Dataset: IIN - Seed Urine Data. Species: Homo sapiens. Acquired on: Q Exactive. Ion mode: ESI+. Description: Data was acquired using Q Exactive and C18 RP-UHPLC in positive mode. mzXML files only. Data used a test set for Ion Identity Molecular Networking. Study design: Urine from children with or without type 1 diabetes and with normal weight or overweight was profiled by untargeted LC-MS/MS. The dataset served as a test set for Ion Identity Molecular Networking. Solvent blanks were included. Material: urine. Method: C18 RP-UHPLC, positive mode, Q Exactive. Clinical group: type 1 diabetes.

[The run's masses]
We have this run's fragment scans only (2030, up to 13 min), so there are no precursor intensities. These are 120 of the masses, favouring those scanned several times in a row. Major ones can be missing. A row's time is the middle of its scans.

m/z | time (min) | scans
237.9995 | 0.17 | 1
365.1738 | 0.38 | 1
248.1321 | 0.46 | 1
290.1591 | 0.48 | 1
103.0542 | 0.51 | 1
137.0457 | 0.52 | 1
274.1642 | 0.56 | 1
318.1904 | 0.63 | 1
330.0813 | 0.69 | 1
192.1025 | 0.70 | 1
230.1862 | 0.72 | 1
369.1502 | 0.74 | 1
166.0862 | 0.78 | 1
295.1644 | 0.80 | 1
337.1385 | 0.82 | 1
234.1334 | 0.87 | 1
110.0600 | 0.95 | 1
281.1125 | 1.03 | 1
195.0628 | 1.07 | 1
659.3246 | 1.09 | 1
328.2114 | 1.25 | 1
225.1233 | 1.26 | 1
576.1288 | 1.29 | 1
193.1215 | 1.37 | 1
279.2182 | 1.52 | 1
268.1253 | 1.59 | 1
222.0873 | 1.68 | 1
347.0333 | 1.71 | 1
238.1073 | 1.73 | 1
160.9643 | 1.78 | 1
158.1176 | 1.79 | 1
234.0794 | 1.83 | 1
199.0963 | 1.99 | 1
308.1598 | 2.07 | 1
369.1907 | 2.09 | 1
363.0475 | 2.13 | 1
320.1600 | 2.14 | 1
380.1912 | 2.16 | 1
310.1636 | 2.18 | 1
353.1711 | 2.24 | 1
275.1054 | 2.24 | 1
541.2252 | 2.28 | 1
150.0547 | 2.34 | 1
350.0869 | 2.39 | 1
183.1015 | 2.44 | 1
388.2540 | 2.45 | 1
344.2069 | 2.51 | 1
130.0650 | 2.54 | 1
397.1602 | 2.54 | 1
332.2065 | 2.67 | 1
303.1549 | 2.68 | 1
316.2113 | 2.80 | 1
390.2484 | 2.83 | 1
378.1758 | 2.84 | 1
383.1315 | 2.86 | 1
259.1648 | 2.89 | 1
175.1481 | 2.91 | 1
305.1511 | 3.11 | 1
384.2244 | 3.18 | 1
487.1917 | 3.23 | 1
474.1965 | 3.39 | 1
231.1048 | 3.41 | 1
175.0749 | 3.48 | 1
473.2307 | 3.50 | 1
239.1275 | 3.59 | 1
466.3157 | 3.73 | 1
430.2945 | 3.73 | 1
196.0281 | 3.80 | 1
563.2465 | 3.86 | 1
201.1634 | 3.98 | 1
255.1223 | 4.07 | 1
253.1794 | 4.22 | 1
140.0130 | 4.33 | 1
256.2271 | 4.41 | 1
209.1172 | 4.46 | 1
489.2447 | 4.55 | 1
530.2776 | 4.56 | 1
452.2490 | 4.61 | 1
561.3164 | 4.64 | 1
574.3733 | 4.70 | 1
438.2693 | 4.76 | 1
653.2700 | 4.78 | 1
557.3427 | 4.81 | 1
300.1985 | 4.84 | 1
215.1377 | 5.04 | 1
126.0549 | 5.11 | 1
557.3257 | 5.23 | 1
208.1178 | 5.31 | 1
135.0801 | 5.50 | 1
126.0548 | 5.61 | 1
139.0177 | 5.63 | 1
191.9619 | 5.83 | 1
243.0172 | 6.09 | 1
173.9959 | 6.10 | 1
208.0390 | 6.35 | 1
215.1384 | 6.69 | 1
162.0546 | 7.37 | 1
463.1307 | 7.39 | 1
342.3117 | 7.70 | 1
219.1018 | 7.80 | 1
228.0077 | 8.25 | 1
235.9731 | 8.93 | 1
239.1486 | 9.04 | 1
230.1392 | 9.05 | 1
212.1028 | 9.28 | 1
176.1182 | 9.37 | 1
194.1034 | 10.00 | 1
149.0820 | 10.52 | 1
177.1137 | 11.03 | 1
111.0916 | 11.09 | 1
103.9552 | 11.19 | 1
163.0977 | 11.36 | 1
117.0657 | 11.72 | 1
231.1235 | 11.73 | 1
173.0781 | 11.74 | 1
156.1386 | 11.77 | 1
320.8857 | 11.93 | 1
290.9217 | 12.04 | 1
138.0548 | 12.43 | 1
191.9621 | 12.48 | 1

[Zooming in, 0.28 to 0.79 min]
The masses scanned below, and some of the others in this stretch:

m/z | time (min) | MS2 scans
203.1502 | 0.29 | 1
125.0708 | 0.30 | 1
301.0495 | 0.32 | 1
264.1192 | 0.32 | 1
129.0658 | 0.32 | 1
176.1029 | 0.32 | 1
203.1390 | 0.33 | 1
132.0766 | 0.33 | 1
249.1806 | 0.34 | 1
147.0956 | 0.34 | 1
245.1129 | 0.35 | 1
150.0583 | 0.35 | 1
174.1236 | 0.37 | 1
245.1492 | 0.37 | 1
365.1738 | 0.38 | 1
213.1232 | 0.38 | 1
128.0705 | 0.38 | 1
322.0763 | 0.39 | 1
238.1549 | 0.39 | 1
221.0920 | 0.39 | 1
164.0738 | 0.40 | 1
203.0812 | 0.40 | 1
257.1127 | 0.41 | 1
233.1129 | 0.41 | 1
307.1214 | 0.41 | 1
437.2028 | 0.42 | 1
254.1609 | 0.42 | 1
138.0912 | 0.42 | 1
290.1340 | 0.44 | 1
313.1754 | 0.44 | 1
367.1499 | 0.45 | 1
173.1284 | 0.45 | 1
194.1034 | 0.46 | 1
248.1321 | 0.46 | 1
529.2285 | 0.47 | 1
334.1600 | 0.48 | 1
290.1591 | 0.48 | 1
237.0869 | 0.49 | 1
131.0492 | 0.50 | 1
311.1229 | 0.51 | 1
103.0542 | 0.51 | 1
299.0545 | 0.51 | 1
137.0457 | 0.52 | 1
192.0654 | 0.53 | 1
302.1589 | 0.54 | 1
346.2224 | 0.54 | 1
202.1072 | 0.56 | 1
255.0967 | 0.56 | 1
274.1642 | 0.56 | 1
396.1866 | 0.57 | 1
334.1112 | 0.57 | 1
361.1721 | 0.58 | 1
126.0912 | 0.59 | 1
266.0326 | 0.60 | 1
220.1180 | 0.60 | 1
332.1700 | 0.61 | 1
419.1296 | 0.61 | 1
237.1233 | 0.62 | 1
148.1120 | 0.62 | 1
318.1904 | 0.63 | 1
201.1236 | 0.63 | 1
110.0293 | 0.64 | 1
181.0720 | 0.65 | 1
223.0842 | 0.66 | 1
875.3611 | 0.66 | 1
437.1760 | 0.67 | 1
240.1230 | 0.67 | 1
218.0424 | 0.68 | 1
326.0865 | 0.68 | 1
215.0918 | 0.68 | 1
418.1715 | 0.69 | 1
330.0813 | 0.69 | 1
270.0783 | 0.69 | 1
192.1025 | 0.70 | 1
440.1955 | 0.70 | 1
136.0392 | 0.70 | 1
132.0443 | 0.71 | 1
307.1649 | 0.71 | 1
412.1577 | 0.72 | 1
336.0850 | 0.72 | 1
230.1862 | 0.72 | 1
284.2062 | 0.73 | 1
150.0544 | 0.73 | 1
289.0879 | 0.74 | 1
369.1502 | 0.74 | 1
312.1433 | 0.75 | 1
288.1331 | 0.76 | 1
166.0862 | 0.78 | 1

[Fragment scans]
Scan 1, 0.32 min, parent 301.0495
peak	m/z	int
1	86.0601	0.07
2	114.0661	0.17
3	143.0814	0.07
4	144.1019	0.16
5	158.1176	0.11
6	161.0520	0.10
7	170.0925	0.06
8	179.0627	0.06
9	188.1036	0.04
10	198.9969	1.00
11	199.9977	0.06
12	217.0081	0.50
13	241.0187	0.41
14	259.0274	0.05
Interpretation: Small ions: 143.0814 C6H11N2O2+, 86.0601 C4H8NO+.

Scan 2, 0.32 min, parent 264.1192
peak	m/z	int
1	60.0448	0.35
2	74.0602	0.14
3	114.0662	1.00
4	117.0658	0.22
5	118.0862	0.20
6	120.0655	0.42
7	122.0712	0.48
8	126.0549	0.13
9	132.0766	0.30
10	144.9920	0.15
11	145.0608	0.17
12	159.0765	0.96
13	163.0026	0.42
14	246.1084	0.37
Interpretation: Losses from the precursor: H2O to 246.1084, C5H8O4 to 132.0766. Assigned ions: 246.1084 C9H16N3O5+, 159.0765 C6H11N2O3+, 122.0712 C6H8N3+, 120.0655 C4H10NO3+, 114.0662 C4H8N3O+, 60.0448 C2H6NO+. Tentative composition C9H18N3O6+. (p = 0.80).
Chance of each structure for C9H17N3O6 [M+H]+:
- Ser-Gly-Thr, CC(O)C(NC(=O)CNC(=O)C(N)CO)C(=O)O, p=21%
- NC(CO)C(=O)NCC(=O)NC(CCO)C(=O)O (in silico), p=5%
- not listed, p=74%

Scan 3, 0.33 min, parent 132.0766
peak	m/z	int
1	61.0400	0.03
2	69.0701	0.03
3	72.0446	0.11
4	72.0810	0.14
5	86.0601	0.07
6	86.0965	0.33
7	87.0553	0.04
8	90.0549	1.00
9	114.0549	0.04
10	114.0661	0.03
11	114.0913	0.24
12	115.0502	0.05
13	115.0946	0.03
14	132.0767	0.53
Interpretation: Tentatively Creatine, CN(CC(=O)O)C(=N)N (C4H9N3O2, [M+H]+). (p = 0.67). Class: Carboxylic acids and derivatives. A better scan would help confirm this.
Chance of each structure for C4H9N3O2 [M+H]+:
- Creatine, CN(CC(=O)O)C(=N)N, p=67%
- not listed, p=33%

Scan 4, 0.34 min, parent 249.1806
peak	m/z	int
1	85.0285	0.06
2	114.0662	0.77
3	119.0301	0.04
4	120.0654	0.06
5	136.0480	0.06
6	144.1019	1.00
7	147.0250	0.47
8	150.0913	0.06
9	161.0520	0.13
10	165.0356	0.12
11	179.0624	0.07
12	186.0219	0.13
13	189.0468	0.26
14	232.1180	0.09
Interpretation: Assigned ions: 144.1019 C7H14NO2+, 120.0654 C4H10NO3+, 85.0285 C4H5O2+. Tentative composition C11H25N2O4+.

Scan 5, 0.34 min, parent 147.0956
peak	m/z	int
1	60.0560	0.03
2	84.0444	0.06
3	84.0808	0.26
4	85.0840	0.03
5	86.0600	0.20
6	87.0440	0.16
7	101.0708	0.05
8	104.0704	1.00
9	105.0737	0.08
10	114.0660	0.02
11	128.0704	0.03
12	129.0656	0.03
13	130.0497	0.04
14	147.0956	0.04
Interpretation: Likely formula C5H11N3O2 ([M+H]+, ion C5H12N3O2+). What was isolated is the M+1 isotope of that ion. (p = 0.92)

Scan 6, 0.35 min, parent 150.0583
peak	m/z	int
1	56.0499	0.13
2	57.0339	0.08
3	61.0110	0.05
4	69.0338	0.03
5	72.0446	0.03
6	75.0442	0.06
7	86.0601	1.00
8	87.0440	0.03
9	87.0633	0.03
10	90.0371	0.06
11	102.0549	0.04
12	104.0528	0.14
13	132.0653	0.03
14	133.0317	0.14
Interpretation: Peaks explained: 133.0317 C5H9O2S+, 104.0528 C4H10NS+, 86.0601 C4H8NO+. The ion is C5H12NO2S+. (p = 1.00)

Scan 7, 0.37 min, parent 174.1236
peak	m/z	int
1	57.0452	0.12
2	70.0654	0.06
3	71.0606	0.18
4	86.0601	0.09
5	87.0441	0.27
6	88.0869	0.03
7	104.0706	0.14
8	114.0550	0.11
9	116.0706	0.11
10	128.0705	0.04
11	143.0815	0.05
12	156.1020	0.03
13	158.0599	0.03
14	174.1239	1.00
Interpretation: Losses from the precursor: CH5N to 143.0815. Fragments: 104.0706 C4H10NO2+, 87.0441 C4H7O2+, 71.0606 C3H7N2+, 57.0452 C2H5N2+. Likely formula C7H15N3O2 ([M+H]+, ion C7H16N3O2+). (p = 0.89). Class: Carboxylic acids and derivatives.
Chance of each structure for C7H15N3O2 [M+H]+:
- CN=C(NC)NCCCC(=O)O (in silico), p=21%
- not listed, p=79%

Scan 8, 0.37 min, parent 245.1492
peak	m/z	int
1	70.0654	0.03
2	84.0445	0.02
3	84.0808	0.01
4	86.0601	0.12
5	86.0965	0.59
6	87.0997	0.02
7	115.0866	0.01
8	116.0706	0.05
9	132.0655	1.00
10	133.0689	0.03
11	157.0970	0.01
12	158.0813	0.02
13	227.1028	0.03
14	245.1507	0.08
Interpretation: Assigned ions: 132.0655 C5H10NO3+, 86.0965 C5H12N+, 86.0601 C4H8NO+. [M+H]+ of C11H20N2O4; probably CC(C)CC(N)C(=O)N1CC(O)CC1C(=O)O or a near isomer. (p = 0.70) Class: Carboxylic acids and derivatives.

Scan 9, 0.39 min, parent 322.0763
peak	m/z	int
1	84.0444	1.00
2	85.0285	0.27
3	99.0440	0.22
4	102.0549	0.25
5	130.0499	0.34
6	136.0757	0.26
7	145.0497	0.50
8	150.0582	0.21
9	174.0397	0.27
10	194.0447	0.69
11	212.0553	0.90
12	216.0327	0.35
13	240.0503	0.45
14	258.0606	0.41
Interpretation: Peaks explained: 212.0553 C9H10NO5+, 194.0447 C9H8NO4+, 84.0444 C4H6NO+. Likely formula C11H15NO10 ([M+H]+, ion C11H16NO10+). (p = 0.98) Class: Carboxylic acids and derivatives.

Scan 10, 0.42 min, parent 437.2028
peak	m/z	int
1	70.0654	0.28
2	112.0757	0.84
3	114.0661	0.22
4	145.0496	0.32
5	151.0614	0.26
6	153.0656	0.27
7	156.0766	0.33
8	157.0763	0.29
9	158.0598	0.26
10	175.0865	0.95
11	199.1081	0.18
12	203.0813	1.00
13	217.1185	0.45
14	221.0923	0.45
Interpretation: Small ions: 157.0763 C10H9N2+, 156.0766 C6H10N3O2+, 145.0496 C6H9O4+, 112.0757 C6H10NO+, 70.0654 C4H8N+. Possible markers: 70.0654 (proline immonium). Tentative formulas, best first: C20H29N4O7+ 0.29.

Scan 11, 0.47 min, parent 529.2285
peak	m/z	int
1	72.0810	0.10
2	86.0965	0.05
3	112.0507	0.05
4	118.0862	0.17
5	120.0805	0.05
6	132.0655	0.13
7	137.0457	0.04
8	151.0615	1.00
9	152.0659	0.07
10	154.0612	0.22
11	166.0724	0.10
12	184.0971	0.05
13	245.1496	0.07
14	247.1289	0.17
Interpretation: Small ions: 154.0612 C6H8N3O2+, 151.0615 C6H7N4O+, 132.0655 C5H10NO3+, 118.0862 C5H12NO2+, 72.0810 C4H10N+. Tentative formulas, best first: C26H33N4O8+ 0.17.

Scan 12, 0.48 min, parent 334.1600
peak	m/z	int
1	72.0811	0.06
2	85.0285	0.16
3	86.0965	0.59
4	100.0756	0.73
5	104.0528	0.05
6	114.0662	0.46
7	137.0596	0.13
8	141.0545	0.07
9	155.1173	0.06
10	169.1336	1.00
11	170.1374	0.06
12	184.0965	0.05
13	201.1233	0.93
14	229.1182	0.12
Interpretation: Fragments: 201.1233 C9H17N2O3+, 169.1336 C9H17N2O+, 100.0756 C5H10NO+, 86.0965 C5H12N+. Likely formula C13H23N3O7 ([M+H]+, ion C13H24N3O7+). (p = 0.98)

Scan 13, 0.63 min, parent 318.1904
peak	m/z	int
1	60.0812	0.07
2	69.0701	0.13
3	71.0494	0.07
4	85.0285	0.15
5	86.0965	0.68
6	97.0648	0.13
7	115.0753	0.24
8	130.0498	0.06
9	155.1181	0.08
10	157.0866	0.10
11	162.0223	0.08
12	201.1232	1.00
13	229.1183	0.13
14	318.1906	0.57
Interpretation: The ion is C15H28NO6+. A better scan would help confirm this. (p = 0.91)

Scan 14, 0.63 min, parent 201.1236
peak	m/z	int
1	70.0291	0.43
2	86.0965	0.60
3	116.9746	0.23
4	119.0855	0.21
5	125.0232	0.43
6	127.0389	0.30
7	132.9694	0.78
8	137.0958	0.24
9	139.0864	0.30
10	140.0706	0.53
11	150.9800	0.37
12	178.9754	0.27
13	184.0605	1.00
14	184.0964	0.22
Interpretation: Losses from the precursor: NH3 to 184.0964. Assigned product ions: 184.0964 C9H14NO3+, 140.0706 C7H10NO2+, 139.0864 C7H11N2O+, 127.0389 C6H7O3+, 86.0965 C5H12N+, 70.0291 C3H4NO+. Tentative composition C9H17N2O3+.

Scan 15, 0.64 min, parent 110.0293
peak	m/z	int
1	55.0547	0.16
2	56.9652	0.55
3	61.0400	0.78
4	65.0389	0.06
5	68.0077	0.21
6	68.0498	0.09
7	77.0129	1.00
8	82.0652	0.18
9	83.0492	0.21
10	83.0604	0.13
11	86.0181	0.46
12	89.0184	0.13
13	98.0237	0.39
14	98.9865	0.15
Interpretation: Unassigned.

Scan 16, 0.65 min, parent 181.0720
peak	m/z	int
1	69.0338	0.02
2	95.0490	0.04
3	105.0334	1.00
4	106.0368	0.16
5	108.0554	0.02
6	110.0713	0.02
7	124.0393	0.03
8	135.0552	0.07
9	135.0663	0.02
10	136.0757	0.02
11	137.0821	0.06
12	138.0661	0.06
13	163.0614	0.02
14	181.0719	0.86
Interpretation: Fragment formulas: 138.0661 C6H8N3O+, 137.0821 C6H9N4+. The ion is C7H9N4O2+.

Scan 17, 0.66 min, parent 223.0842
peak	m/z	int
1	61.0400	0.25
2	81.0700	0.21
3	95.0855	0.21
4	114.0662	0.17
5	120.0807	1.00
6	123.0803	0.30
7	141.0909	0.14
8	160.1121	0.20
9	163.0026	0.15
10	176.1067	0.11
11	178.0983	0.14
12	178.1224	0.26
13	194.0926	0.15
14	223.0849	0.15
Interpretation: Small ions: 141.0909 C8H13O2+, 120.0807 C8H10N+, 114.0662 C4H8N3O+, 81.0700 C6H9+. Possible markers: 120.0807 (phenylalanine immonium).

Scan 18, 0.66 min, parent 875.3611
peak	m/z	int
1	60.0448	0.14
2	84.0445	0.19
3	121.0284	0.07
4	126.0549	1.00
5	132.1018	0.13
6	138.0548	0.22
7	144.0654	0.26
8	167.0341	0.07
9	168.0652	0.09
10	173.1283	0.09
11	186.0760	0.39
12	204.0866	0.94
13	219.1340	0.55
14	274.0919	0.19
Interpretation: Fragments: 204.0866 C8H14NO5+, 126.0549 C6H8NO2+. Tentative composition C34H59N4O22+. (p = 0.68)

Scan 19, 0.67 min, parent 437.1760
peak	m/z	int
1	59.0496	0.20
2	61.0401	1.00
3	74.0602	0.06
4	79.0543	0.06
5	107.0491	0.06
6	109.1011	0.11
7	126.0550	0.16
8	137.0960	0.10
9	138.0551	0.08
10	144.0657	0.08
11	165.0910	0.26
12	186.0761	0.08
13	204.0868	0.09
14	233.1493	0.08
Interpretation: Fragment formulas: 165.0910 C10H13O2+, 126.0550 C6H8NO2+, 59.0496 C3H7O+. Tentative composition C17H29N2O11+. (p = 0.51)

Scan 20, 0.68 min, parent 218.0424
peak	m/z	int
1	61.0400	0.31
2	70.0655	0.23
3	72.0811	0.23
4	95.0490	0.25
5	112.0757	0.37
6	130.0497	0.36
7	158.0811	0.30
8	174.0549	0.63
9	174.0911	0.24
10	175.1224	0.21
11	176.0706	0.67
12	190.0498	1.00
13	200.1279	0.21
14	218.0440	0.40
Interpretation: Tentative composition C9H9NNaO4+. This ion alone may not settle the call. Much of the strong signal is not assigned to this ion.

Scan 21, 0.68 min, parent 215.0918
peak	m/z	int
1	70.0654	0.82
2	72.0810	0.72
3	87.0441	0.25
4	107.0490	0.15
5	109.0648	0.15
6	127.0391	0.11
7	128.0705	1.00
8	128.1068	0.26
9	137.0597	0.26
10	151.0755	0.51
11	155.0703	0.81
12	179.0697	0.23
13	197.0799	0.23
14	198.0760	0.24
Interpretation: Losses from the precursor: 2 H2O to 179.0697, C2H4O2 to 155.0703, CH2O2 + H2O to 151.0755. Small ions: 155.0703 C8H11O3+, 109.0648 C7H9O+, 87.0441 C4H7O2+, 72.0810 C4H10N+, 70.0654 C4H8N+. Possible markers: 70.0654 (proline immonium).

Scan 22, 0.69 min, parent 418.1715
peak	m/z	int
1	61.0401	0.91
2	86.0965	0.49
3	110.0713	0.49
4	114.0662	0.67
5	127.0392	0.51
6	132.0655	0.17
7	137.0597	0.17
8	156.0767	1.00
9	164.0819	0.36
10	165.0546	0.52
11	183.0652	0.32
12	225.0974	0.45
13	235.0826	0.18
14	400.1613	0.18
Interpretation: Assigned product ions: 156.0767 C6H10N3O2+, 114.0662 C4H8N3O+. Likely formula C19H23N5O6 ([M+H]+, ion C19H24N5O6+). (p = 0.98). Class: Polypeptides.
Chance of each structure for C19H23N5O6 [M+H]+:
- NC(CC(=O)O)C(=O)NC(Cc1cnc[nH]1)C(=O)NC(Cc1ccccc1)C(=O)O, p=43%
- NC(CC(=O)O)C(=O)NC(Cc1ccccc1)C(=O)NC(Cc1cnc[nH]1)C(=O)O, p=3%
- not listed, p=54%

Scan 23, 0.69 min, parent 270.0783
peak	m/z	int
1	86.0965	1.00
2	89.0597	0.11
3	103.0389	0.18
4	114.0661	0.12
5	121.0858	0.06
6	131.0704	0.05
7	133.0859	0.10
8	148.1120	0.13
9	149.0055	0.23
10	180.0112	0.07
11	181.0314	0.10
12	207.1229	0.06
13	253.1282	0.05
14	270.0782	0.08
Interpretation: Small ions: 148.1120 C10H14N+, 131.0704 C6H11O3+, 103.0389 C4H7O3+, 89.0597 C4H9O2+, 86.0965 C5H12N+. Possible markers: 86.0965 (leucine or isoleucine immonium). Tentative formulas, best first: C12H16NO4S+ 0.10.

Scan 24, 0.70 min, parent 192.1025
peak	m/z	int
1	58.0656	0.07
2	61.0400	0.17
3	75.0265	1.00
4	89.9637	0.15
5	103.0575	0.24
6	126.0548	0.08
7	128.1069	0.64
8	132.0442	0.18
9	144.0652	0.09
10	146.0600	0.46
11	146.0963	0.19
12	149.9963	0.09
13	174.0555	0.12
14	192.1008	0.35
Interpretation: Losses from the precursor: CH2O2 to 146.0963, C2H6O to 146.0600. The ion is C11H14NO2+. A better scan would help confirm this.

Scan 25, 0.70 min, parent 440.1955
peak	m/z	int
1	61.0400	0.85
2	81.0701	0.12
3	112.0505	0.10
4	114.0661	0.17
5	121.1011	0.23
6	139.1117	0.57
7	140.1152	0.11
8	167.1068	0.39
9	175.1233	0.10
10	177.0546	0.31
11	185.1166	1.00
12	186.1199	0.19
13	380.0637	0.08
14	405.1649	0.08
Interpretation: Small ions: 139.1117 C9H15O+, 121.1011 C9H13+, 114.0661 C4H8N3O+, 112.0505 C4H6N3O+, 81.0701 C6H9+.

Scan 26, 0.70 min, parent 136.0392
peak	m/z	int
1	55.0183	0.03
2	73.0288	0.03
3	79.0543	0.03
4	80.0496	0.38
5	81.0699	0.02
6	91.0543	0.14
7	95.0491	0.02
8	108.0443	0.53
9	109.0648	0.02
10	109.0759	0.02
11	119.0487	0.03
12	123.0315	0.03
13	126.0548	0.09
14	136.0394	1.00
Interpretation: Losses from the precursor: CO to 108.0443. Tentatively 5-Aminosalicylic acid, Nc1ccc(O)c(C(=O)O)c1 (C7H7NO3, [M+H-H2O]+). (p = 0.64). Class: Benzene and substituted derivatives.
Chance of each structure for C7H7NO3 [M+H-H2O]+:
- 5-Aminosalicylic acid, Nc1ccc(O)c(C(=O)O)c1, p=64%
- 3-Hydroxyanthranilic acid, Nc1c(O)cccc1C(=O)O, p=6%
- 3-aminosalicylic acid, Nc1cccc(C(=O)O)c1O, p=4%
- not listed, p=26%

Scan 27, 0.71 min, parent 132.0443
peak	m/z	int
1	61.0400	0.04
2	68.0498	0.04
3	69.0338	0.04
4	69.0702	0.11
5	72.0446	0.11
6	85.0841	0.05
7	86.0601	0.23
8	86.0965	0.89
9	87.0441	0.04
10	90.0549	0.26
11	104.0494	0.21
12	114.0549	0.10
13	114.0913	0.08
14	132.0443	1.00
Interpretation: Losses from the precursor: CO to 104.0494. The ion is C8H6NO+. This ion alone may not settle the call. Much of the strong signal is not assigned to this ion.

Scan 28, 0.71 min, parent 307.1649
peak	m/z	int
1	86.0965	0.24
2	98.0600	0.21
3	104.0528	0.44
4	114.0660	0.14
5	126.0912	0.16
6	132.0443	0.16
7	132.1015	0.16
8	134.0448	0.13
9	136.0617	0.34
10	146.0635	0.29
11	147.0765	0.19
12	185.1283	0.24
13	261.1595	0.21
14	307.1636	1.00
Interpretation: Losses from the precursor: CH2O2 to 261.1595. Tentative composition C16H23N2O4+. A better scan would help confirm this. (p = 0.75)

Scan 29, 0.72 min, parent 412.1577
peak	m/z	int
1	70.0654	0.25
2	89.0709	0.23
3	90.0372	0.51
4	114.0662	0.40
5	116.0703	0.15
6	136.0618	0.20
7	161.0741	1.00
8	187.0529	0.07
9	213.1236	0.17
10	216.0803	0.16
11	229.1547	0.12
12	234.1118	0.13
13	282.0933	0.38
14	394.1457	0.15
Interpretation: Tentative composition C18H23N5NaO5+. This ion alone may not settle the call. (p = 0.55)

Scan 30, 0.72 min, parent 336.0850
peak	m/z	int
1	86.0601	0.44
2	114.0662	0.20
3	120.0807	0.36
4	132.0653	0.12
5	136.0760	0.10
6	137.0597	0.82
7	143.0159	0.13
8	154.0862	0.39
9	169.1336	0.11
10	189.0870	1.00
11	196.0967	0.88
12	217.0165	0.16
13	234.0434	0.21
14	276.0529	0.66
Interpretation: Small ions: 154.0862 C8H12NO2+, 132.0653 C5H10NO3+, 120.0807 C8H10N+, 114.0662 C4H8N3O+, 86.0601 C4H8NO+. Possible markers: 120.0807 (phenylalanine immonium). Tentative formulas, best first: C11H18N3O7S+ 0.37.

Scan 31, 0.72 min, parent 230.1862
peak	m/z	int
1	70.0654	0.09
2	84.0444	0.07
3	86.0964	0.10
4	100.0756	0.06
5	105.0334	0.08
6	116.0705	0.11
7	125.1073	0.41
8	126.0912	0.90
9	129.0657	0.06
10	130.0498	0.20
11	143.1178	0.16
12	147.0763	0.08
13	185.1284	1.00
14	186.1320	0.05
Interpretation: Losses from the precursor: C2H7N to 185.1284. Fragment formulas: 185.1284 C9H17N2O2+, 143.1178 C7H15N2O+, 126.0912 C7H12NO+, 125.1073 C7H13N2+. Tentative composition C11H24N3O2+. (p = 0.81)

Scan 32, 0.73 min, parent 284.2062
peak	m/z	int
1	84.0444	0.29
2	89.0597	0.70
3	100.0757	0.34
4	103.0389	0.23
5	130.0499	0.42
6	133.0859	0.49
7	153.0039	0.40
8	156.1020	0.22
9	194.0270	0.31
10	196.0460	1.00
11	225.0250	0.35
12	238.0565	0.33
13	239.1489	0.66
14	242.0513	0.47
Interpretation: Losses from the precursor: C2H7N to 239.1489. The ion is C12H30NO6+. A better scan would help confirm this.

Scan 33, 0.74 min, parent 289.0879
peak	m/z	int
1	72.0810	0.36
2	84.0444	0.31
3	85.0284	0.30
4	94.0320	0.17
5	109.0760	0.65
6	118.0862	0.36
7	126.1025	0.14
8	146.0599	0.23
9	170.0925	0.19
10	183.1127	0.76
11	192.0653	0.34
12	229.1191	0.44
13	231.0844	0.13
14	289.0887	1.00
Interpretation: Small ions: 85.0284 C4H5O2+, 84.0444 C4H6NO+, 72.0810 C4H10N+. Possible markers: 84.0444 (glutamate or glutamine fragment).

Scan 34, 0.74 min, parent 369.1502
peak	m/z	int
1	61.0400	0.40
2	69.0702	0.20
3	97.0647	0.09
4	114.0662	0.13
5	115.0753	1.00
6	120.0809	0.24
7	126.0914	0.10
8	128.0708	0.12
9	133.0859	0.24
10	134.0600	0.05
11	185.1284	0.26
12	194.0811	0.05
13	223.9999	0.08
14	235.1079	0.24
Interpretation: Small ions: 133.0859 C6H13O3+, 120.0809 C8H10N+, 115.0753 C6H11O2+, 114.0662 C4H8N3O+, 69.0702 C5H9+. Possible markers: 133.0859 (polyethylene glycol unit), 120.0809 (phenylalanine immonium). Tentative formulas, best first: C13H25N2O10+ 0.47.

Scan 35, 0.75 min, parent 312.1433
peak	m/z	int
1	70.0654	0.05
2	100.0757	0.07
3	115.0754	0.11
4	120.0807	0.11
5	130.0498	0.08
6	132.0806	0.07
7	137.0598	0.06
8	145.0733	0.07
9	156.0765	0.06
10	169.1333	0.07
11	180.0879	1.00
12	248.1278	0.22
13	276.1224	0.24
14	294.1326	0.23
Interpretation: Losses from the precursor: H2O to 294.1326, 2 H2O to 276.1224, CH2O2 + H2O to 248.1278. Peaks explained: 294.1326 C15H20NO5+, 276.1224 C15H18NO4+, 248.1278 C14H18NO3+, 130.0498 C5H8NO3+, 120.0807 C8H10N+, 115.0754 C6H11O2+. Likely formula C15H21NO6 ([M+H]+, ion C15H22NO6+).

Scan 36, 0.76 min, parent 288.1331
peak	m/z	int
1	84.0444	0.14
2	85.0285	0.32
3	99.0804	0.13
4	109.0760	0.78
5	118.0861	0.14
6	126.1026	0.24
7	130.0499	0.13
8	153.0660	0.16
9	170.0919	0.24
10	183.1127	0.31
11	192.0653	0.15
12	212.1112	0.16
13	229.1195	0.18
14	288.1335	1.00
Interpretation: Tentative composition C15H18N3O3+. A better scan would help confirm this. (p = 0.82)

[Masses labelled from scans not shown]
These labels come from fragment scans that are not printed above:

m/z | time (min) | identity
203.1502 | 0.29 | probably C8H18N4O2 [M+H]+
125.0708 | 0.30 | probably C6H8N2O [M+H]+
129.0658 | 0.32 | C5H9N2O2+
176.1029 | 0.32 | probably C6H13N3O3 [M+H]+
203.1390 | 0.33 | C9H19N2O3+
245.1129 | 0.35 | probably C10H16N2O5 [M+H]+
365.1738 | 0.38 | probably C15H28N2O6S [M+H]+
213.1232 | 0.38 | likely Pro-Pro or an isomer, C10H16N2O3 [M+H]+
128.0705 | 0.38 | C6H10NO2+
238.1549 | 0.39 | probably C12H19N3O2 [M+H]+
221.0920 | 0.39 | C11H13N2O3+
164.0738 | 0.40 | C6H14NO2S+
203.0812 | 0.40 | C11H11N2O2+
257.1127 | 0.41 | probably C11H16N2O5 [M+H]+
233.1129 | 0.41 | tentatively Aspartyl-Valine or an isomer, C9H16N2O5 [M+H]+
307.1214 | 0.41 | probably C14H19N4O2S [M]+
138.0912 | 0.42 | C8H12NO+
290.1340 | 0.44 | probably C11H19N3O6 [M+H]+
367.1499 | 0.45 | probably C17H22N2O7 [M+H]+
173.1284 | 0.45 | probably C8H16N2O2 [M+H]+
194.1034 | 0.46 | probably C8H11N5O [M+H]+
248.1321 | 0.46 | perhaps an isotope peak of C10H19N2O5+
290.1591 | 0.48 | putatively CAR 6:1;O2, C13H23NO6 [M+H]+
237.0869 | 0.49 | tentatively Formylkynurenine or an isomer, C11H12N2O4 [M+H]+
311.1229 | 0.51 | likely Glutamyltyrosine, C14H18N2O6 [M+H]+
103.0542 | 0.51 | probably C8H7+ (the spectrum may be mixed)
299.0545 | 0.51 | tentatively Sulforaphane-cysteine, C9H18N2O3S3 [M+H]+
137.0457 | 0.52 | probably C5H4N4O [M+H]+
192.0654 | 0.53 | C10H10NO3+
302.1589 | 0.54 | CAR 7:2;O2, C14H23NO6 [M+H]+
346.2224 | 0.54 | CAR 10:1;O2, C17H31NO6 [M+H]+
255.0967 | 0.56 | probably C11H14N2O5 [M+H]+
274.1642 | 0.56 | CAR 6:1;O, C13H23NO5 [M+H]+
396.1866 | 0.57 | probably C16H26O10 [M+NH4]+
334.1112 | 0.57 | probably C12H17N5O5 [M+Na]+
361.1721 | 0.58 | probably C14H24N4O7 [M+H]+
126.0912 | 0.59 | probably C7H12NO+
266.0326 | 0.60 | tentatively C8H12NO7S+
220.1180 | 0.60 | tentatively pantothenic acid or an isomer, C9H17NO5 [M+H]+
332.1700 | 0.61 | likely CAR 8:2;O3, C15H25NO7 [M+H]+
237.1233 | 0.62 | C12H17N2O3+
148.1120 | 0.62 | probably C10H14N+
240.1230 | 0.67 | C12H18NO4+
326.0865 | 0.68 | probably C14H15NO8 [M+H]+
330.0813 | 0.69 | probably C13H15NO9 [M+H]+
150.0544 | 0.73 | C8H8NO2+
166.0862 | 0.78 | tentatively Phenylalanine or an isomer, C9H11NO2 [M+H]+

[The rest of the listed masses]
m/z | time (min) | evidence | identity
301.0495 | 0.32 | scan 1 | not assigned
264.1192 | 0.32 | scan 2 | tentatively C9H18N3O6+
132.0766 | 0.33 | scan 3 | tentatively Creatine, C4H9N3O2 [M+H]+
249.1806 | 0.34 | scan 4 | tentatively C11H25N2O4+
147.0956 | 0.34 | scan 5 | perhaps an isotope peak of C5H12N3O2+
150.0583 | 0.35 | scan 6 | C5H12NO2S+
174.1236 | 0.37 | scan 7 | probably C7H15N3O2 [M+H]+
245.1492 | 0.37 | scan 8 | likely CC(C)CC(N)C(=O)N1CC(O)CC1C(=O)O or an isomer, C11H20N2O4 [M+H]+
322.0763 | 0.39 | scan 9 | probably C11H15NO10 [M+H]+
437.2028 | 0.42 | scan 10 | not assigned
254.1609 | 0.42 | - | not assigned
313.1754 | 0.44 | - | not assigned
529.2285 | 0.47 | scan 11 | not assigned
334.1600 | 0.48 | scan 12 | probably C13H23N3O7 [M+H]+
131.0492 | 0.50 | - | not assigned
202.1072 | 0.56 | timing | probably [M+H-H2O]+ of the molecule that gives 220.1180 (tentatively pantothenic acid or an isomer)
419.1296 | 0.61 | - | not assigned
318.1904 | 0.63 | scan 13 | probably C15H28NO6+
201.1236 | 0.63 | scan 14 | tentatively C9H17N2O3+
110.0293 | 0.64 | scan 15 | not assigned
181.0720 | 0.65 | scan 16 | probably C7H9N4O2+
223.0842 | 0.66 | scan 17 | not assigned
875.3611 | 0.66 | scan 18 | tentatively C34H59N4O22+
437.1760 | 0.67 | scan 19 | tentatively C17H29N2O11+
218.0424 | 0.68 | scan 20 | tentatively C9H9NNaO4+ (the spectrum may be mixed)
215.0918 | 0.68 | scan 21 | not assigned
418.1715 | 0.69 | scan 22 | probably C19H23N5O6 [M+H]+
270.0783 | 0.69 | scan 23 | not assigned
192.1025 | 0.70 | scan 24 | probably C11H14NO2+
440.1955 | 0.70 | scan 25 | not assigned
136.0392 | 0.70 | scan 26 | tentatively 5-Aminosalicylic acid, C7H7NO3 [M+H-H2O]+
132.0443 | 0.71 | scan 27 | probably C8H6NO+ (the spectrum may be mixed)
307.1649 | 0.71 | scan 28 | tentatively C16H23N2O4+
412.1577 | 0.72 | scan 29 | tentatively C18H23N5NaO5+
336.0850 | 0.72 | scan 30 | not assigned
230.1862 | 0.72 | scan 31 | tentatively C11H24N3O2+
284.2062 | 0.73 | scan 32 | probably C12H30NO6+
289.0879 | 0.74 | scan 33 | not assigned
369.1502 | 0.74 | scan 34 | not assigned
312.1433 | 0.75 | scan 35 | probably C15H21NO6 [M+H]+
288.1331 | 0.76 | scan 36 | tentatively C15H18N3O3+

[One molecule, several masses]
- At 0.60 min, 2 masses probably come from one molecule, tentatively pantothenic acid or an isomer (C9H17NO5): 220.1180 [M+H]+ and 202.1072 [M+H-H2O]+.